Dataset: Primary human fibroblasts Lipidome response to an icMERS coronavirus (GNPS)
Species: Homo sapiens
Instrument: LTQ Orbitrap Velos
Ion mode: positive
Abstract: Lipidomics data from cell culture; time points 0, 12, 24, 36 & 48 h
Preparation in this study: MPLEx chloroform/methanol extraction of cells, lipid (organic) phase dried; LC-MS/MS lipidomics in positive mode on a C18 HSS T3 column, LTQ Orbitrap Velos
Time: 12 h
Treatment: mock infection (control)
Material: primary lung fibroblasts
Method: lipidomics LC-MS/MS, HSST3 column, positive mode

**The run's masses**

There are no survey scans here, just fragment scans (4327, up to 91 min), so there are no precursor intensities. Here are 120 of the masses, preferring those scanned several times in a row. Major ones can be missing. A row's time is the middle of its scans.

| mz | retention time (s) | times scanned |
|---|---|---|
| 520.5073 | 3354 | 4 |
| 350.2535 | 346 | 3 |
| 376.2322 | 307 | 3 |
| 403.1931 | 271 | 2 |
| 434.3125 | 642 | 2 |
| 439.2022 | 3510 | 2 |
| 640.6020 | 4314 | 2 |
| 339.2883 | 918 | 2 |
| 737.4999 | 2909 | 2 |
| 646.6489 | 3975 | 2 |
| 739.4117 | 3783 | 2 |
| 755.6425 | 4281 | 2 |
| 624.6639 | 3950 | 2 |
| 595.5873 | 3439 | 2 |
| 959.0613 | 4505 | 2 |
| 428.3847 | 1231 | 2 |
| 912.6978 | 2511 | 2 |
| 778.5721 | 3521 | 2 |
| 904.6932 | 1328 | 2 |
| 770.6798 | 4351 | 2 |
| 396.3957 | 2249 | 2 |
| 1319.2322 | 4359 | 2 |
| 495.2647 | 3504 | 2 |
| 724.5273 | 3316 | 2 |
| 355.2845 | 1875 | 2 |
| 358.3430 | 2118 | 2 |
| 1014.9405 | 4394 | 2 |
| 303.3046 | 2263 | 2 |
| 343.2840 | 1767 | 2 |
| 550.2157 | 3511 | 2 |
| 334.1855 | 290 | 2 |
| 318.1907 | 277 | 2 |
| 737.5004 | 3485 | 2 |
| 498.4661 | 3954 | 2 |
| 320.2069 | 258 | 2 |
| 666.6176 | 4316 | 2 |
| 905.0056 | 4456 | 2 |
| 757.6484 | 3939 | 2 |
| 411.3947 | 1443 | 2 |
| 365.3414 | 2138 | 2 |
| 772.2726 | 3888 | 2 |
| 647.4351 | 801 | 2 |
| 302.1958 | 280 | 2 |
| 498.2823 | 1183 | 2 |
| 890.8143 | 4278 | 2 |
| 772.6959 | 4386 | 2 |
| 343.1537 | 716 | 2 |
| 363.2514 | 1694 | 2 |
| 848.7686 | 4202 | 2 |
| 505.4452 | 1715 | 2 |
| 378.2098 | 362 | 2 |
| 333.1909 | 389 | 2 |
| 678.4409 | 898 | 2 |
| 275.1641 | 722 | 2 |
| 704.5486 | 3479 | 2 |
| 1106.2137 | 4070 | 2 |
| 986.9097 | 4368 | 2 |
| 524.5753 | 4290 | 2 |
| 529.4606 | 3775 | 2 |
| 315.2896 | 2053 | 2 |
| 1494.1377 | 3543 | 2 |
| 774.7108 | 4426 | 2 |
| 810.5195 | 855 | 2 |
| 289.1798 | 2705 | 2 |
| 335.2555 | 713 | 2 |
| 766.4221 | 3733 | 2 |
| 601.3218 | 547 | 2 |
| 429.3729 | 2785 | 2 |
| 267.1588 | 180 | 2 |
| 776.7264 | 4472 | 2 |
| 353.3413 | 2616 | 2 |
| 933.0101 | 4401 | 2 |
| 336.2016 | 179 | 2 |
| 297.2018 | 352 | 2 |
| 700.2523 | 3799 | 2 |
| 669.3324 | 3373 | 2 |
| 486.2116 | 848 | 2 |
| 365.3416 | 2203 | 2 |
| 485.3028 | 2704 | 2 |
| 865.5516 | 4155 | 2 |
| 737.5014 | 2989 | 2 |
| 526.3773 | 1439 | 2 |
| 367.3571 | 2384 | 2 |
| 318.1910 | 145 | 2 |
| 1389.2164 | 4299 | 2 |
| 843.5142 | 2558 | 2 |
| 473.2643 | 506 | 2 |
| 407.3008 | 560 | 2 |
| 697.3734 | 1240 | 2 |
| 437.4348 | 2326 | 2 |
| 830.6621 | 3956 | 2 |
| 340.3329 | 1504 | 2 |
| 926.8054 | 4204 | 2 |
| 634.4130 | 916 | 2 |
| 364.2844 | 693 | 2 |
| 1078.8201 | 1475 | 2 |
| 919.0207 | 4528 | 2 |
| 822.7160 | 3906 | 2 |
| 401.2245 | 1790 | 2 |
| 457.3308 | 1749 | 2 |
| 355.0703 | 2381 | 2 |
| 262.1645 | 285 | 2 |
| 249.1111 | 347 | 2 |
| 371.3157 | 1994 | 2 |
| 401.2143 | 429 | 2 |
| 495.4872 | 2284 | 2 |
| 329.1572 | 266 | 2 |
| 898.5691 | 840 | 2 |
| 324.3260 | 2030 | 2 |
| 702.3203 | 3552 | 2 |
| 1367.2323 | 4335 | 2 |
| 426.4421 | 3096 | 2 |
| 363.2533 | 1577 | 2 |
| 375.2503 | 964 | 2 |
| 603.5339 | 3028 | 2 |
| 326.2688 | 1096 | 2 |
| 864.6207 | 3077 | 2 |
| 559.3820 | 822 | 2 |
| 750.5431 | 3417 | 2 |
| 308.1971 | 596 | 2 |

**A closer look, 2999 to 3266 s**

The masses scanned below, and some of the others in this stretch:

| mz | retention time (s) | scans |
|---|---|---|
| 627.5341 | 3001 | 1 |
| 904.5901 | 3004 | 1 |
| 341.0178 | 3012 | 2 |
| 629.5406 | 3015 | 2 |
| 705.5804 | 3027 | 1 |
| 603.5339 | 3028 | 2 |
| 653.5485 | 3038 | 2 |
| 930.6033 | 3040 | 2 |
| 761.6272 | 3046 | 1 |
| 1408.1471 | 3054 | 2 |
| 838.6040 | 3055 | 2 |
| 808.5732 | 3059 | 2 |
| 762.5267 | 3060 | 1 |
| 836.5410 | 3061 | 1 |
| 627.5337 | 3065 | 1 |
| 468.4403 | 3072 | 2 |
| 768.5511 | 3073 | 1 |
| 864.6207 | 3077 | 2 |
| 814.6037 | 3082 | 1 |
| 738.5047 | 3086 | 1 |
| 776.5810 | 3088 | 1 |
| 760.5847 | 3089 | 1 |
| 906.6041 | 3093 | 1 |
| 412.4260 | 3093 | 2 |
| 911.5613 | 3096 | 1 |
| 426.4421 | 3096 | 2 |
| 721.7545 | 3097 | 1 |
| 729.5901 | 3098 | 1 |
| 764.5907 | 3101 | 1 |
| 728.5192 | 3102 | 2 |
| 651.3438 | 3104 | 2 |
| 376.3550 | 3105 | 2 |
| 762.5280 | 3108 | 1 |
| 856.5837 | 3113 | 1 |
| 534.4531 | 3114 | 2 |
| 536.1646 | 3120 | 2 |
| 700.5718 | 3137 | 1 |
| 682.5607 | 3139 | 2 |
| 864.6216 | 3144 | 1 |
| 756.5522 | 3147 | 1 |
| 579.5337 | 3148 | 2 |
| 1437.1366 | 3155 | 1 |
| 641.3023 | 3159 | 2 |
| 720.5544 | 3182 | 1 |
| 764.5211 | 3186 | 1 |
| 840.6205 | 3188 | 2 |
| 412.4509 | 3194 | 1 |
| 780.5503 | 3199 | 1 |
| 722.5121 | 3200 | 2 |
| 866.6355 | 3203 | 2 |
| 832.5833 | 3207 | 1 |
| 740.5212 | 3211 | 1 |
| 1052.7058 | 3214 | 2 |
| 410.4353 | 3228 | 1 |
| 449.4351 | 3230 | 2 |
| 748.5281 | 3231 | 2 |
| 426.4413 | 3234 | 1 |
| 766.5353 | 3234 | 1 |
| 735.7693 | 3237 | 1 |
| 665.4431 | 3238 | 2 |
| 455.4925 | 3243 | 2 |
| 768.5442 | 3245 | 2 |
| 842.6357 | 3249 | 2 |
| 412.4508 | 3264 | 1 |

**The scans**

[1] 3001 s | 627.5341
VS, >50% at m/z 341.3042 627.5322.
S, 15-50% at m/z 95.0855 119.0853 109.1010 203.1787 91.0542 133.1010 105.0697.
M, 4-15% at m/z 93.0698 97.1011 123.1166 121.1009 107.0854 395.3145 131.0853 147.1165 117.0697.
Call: Likely formula C41H72O5 ([M+H-H2O]+, ion C41H71O4+). Likely class: Glycerolipids.
Assigned peaks:
  91.0542 = C7H7+
  93.0698 = C7H9+
  95.0855 = C7H11+
  97.1011 = C7H13+
  105.0697 = C8H9+
  107.0854 = C8H11+
  109.1010 = C8H13+
  117.0697 = C9H9+
  119.0853 = C9H11+
  121.1009 = C9H13+
  123.1166 = C9H15+
  131.0853 = C10H11+
  133.1010 = C10H13+
  147.1165 = C11H15+
  203.1787 = C15H23+
  341.3042 = C21H41O3+
  395.3145 = C24H43O4+
  627.5322 = precursor

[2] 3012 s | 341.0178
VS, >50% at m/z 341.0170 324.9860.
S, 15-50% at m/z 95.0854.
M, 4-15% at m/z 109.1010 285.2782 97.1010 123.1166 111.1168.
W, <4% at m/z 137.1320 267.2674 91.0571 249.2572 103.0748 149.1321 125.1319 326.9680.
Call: Low-mass fragments fit 137.1320 C10H17+, 123.1166 C9H15+, 111.1168 C8H15+, 109.1010 C8H13+, 97.1010 C7H13+, 95.0854 C7H11+. No confident formula. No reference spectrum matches.

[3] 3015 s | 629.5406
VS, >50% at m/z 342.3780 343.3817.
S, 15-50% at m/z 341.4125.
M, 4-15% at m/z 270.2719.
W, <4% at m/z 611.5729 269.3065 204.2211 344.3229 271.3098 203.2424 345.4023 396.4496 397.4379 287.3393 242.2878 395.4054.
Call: Tentative composition C41H71O4+. The selected precursor is its M+2 isotope peak.

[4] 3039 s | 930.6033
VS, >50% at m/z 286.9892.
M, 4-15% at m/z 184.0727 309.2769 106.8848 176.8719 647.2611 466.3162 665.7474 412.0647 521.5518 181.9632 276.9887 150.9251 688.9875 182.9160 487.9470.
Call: Tentatively the lipid PI 40:5 (C49H85O13P, [M+NH4]+). Another ion of the same compound would help confirm this.
Assigned peaks:
  184.0727 = C5H15NO4P+
  309.2769 = C20H37O2+
  466.3162 = C26H44NO6+

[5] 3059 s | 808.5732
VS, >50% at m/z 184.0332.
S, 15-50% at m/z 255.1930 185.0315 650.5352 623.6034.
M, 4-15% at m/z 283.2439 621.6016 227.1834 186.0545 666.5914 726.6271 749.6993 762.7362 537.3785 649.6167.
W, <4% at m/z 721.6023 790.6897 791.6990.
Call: Tentative composition C42H83NO11P+. This scan alone may not settle the call.

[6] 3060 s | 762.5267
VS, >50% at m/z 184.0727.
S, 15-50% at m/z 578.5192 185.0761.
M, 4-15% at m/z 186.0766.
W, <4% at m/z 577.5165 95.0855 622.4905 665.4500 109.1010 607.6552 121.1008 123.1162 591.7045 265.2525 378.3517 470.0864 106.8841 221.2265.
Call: Likely formula C40H76NO10P ([M+H]+, ion C40H77NO10P+). Likely class: Glycerophospholipids.
Assigned peaks:
  184.0727 = C5H15NO4P+

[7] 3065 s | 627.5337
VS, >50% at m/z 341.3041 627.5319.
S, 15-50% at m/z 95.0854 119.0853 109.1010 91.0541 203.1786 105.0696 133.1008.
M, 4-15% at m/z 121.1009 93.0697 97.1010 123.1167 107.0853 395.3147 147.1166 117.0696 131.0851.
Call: Likely formula C41H72O5 ([M+H-H2O]+, ion C41H71O4+). Likely class: Glycerolipids.
Assigned peaks:
  91.0541 = C7H7+
  93.0697 = C7H9+
  95.0854 = C7H11+
  97.1010 = C7H13+
  105.0696 = C8H9+
  107.0853 = C8H11+
  109.1010 = C8H13+
  117.0696 = C9H9+
  119.0853 = C9H11+
  121.1009 = C9H13+
  123.1167 = C9H15+
  131.0851 = C10H11+
  133.1008 = C10H13+
  147.1166 = C11H15+
  203.1786 = C15H23+
  341.3041 = C21H41O3+
  395.3147 = C24H43O4+
  627.5319 = precursor

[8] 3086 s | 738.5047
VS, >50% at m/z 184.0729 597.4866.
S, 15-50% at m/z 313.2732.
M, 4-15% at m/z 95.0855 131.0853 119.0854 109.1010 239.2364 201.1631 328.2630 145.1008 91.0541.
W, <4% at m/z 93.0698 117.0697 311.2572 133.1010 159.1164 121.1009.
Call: Composition C41H73NO8P+; not identified further. Likely class: Glycerophospholipids.
Assigned peaks:
  91.0541 = C7H7+
  95.0855 = C7H11+
  109.1010 = C8H13+
  119.0854 = C9H11+
  131.0853 = C10H11+
  145.1008 = C11H13+
  184.0729 = C5H15NO4P+
  201.1631 = C15H21+
  239.2364 = C16H31O+
  313.2732 = C19H37O3+
  328.2630 = C22H34NO+
  597.4866 = C39H65O4+

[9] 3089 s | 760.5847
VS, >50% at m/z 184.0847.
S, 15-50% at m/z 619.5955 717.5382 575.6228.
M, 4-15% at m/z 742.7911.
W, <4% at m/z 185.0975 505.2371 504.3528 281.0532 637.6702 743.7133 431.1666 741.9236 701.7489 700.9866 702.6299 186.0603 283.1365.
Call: Composition C42H83NO8P+; not identified further. Likely class: Glycerophospholipids.
Assigned peaks:
  717.5382 = C40H78O8P+ loss of C2H5N

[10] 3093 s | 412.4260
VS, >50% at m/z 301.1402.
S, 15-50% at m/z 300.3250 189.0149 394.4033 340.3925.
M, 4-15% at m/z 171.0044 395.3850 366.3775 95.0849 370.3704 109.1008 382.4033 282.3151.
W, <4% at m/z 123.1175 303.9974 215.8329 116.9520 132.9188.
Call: Low-mass fragments fit 109.1008 C8H13+, 95.0849 C7H11+. No confident formula. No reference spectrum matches.

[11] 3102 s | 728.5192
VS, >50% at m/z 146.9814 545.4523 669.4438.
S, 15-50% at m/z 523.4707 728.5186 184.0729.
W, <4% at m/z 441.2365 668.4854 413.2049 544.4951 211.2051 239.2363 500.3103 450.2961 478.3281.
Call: Likely formula C38H76NO8P ([M+Na]+, ion C38H76NNaO8P+). Likely class: Glycerophospholipids.
Assigned peaks:
  146.9814 = C2H5NaO4P+
  669.4438 = C35H67NaO8P+ loss of C3H9N
  728.5186 = precursor

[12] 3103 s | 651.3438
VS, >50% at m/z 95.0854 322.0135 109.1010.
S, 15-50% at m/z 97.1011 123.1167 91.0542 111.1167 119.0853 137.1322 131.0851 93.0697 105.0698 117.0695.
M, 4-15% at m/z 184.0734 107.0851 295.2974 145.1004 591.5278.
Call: Low-mass fragments fit 145.1004 C11H13+, 137.1322 C10H17+, 131.0851 C10H11+, 123.1167 C9H15+, 119.0853 C9H11+, 117.0695 C9H9+, 111.1167 C8H15+, 109.1010 C8H13+, 107.0851 C8H11+, 105.0698 C8H9+, 97.1011 C7H13+, 95.0854 C7H11+, 93.0697 C7H9+, 91.0542 C7H7+. Commonly read as 91.0542 (benzyl or tropylium), though other structures fit. No confident formula. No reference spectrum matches.

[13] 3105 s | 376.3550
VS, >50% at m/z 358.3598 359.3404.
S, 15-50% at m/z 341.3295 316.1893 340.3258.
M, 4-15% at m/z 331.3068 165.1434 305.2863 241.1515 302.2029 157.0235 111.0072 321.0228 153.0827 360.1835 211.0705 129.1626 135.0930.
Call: Low-mass fragments fit 129.1626 C9H21+, 111.0072 C5H3O3+. No confident formula. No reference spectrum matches.

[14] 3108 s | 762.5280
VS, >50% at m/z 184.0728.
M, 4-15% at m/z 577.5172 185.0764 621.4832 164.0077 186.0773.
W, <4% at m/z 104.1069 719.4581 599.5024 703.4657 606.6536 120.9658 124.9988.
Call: Likely formula C40H76NO10P ([M+H]+, ion C40H77NO10P+). Likely class: Glycerophospholipids.
Assigned peaks:
  184.0728 = C5H15NO4P+
  577.5172 = C37H69O4+
  621.4832 = C34H70O7P+

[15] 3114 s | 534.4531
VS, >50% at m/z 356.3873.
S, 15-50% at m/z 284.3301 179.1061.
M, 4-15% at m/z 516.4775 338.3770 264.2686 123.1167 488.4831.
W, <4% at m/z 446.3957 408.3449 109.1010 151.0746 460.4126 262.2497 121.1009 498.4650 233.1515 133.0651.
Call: Formula candidates: C33H60NO4+, score 0.55. Under C33H60NO4+: assigned product ions: 356.3873 C23H50NO+, 338.3770 C23H48N+, 284.3301 C19H42N+, 264.2686 C18H34N+, 179.1061 C11H15O2+, 123.1167 C9H15+. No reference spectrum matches.

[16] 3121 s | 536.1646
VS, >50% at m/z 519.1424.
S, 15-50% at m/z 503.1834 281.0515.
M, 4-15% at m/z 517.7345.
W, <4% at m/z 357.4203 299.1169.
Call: Likely siloxane background ion. This scan alone may not settle the call.

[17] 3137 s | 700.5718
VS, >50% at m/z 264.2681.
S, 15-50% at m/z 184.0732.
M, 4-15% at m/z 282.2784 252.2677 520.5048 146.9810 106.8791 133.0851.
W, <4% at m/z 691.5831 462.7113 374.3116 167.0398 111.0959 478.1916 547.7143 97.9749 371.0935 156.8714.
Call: Fragments are those of a hexosylceramide. Mass fits HexCer 18:1;O2/16:0, C40H77NO8, as [M+H]+.
Assigned peaks:
  252.2677 = C17H34N+
  264.2681 = C18H34N+
  282.2784 = C18H36NO+
  520.5048 = C34H66NO2+

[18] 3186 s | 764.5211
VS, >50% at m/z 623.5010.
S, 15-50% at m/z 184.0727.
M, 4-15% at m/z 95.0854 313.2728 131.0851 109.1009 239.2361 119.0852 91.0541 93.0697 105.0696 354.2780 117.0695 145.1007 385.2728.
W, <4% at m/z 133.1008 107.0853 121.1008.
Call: Composition C43H75NO8P+; not identified further. Likely class: Glycerophospholipids.
Assigned peaks:
  91.0541 = C7H7+
  93.0697 = C7H9+
  95.0854 = C7H11+
  105.0696 = C8H9+
  109.1009 = C8H13+
  117.0695 = C9H9+
  119.0852 = C9H11+
  131.0851 = C10H11+
  145.1007 = C11H13+
  184.0727 = C5H15NO4P+
  239.2361 = C16H31O+
  313.2728 = C19H37O3+
  623.5010 = C41H67O4+

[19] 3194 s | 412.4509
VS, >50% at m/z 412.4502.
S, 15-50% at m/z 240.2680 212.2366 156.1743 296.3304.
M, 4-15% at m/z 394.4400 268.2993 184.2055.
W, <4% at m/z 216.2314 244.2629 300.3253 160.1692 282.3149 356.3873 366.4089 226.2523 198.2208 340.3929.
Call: Likely formula C27H57NO ([M+H]+, ion C27H58NO+). Likely class: Organonitrogen compounds.
Assigned peaks:
  156.1743 = C10H22N+
  160.1692 = C9H22NO+
  184.2055 = C12H26N+
  212.2366 = C14H30N+
  216.2314 = C13H30NO+
  240.2680 = C16H34N+
  244.2629 = C15H34NO+
  268.2993 = C18H38N+
  296.3304 = C20H42N+
  300.3253 = C19H42NO+
  394.4400 = C27H56N+ loss of H2O
  412.4502 = precursor

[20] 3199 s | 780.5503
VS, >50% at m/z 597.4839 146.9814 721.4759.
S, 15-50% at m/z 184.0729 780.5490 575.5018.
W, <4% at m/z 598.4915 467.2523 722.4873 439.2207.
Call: Likely formula C42H80NO8P ([M+Na]+, ion C42H80NNaO8P+). Likely class: Glycerophospholipids.
Assigned peaks:
  146.9814 = C2H5NaO4P+
  721.4759 = C39H71NaO8P+ loss of C3H9N
  780.5490 = precursor

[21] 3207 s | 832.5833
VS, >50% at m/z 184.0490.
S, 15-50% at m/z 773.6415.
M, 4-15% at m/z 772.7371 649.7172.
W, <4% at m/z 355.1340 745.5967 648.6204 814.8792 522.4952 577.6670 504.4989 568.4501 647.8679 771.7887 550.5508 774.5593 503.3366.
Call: Tentative composition C48H83NO8P+.

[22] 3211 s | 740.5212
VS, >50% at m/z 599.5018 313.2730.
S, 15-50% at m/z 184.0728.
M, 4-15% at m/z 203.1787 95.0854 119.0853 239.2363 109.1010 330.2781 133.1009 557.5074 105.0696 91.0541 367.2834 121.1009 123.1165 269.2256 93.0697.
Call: Composition C41H75NO8P+; not identified further. Likely class: Glycerophospholipids.
Assigned peaks:
  91.0541 = C7H7+
  93.0697 = C7H9+
  95.0854 = C7H11+
  105.0696 = C8H9+
  109.1010 = C8H13+
  119.0853 = C9H11+
  121.1009 = C9H13+
  123.1165 = C9H15+
  133.1009 = C10H13+
  184.0728 = C5H15NO4P+
  203.1787 = C15H23+
  239.2363 = C16H31O+
  269.2256 = C20H29+
  313.2730 = C19H37O3+
  330.2781 = C22H36NO+
  367.2834 = C22H39O4+
  599.5018 = C39H67O4+

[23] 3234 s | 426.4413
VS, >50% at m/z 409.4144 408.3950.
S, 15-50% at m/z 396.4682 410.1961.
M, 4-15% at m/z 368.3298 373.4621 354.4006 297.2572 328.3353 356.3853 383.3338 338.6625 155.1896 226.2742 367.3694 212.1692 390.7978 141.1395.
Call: Tentative composition C26H56N3O+.

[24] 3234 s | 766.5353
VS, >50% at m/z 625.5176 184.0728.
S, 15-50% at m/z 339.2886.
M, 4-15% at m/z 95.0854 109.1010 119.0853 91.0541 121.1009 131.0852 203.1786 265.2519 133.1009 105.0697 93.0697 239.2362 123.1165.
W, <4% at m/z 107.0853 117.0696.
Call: Composition C43H77NO8P+; not identified further. Likely class: Glycerophospholipids.
Assigned peaks:
  91.0541 = C7H7+
  93.0697 = C7H9+
  95.0854 = C7H11+
  105.0697 = C8H9+
  109.1010 = C8H13+
  119.0853 = C9H11+
  121.1009 = C9H13+
  123.1165 = C9H15+
  131.0852 = C10H11+
  133.1009 = C10H13+
  184.0728 = C5H15NO4P+
  203.1786 = C15H23+
  239.2362 = C16H31O+
  265.2519 = C18H33O+
  339.2886 = C21H39O3+
  625.5176 = C41H69O4+

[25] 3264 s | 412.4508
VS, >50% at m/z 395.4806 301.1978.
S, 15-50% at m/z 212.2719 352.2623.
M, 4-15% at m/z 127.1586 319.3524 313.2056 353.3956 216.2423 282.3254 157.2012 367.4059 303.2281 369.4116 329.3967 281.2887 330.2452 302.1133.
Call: Tentative composition C27H58NO+. Much of the strong signal is not assigned to this ion.

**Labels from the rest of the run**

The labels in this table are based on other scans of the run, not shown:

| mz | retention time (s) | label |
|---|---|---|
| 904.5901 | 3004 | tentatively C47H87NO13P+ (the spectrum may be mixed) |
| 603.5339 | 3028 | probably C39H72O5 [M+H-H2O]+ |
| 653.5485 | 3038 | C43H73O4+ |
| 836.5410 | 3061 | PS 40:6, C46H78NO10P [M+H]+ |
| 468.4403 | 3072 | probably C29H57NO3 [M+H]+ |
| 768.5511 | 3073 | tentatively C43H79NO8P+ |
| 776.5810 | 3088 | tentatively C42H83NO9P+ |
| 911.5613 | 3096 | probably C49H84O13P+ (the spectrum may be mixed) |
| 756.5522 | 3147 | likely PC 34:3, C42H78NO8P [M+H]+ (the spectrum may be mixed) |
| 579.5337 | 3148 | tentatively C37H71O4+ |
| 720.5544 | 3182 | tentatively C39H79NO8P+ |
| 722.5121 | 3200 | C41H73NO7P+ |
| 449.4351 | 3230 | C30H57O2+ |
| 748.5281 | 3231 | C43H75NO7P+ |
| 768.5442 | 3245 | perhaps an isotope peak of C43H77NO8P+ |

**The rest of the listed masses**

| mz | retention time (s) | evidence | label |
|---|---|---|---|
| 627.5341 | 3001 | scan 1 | probably C41H72O5 [M+H-H2O]+ |
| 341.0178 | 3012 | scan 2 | unlabelled |
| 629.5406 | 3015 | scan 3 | perhaps an isotope peak of C41H71O4+ |
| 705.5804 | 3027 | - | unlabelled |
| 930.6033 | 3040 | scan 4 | tentatively PI 40:5, C49H85O13P [M+NH4]+ |
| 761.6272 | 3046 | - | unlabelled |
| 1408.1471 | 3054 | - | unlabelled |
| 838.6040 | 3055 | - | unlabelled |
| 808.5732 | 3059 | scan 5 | tentatively C42H83NO11P+ |
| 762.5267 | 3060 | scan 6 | probably C40H76NO10P [M+H]+ |
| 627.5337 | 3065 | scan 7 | probably C41H72O5 [M+H-H2O]+ |
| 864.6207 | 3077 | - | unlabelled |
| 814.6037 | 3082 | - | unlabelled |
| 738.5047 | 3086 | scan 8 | C41H73NO8P+ |
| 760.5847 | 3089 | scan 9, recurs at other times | C42H83NO8P+ (perhaps background, or a peak's tail) |
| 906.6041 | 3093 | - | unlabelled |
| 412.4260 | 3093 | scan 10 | unlabelled |
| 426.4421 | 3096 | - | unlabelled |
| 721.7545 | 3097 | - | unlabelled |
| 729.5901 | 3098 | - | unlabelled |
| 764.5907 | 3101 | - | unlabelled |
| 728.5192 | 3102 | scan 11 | probably C38H76NO8P [M+Na]+ |
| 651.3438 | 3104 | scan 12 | unlabelled |
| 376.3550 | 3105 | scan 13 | unlabelled |
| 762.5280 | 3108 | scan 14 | probably C40H76NO10P [M+H]+ |
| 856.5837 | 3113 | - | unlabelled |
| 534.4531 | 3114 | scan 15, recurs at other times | unlabelled (perhaps background, or a peak's tail) |
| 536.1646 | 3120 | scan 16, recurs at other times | probably a siloxane background ion (perhaps background, or a peak's tail) |
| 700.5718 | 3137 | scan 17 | HexCer 18:1;O2/16:0, C40H77NO8 [M+H]+ |
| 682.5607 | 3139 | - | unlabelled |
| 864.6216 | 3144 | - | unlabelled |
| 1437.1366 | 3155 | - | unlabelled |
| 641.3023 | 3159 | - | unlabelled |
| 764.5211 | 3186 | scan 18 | C43H75NO8P+ |
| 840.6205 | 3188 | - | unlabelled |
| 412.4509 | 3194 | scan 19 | probably C27H57NO [M+H]+ |
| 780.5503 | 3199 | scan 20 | probably C42H80NO8P [M+Na]+ |
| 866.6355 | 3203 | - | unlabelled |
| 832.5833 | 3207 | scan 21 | tentatively C48H83NO8P+ |
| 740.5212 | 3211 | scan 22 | C41H75NO8P+ |
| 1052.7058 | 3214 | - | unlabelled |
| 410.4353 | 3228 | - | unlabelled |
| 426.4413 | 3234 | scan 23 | tentatively C26H56N3O+ |
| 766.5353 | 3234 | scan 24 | C43H77NO8P+ |
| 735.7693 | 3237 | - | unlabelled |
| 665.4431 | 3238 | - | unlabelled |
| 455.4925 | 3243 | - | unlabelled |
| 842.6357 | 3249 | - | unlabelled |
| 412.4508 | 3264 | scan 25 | tentatively C27H58NO+ (the spectrum may be mixed) |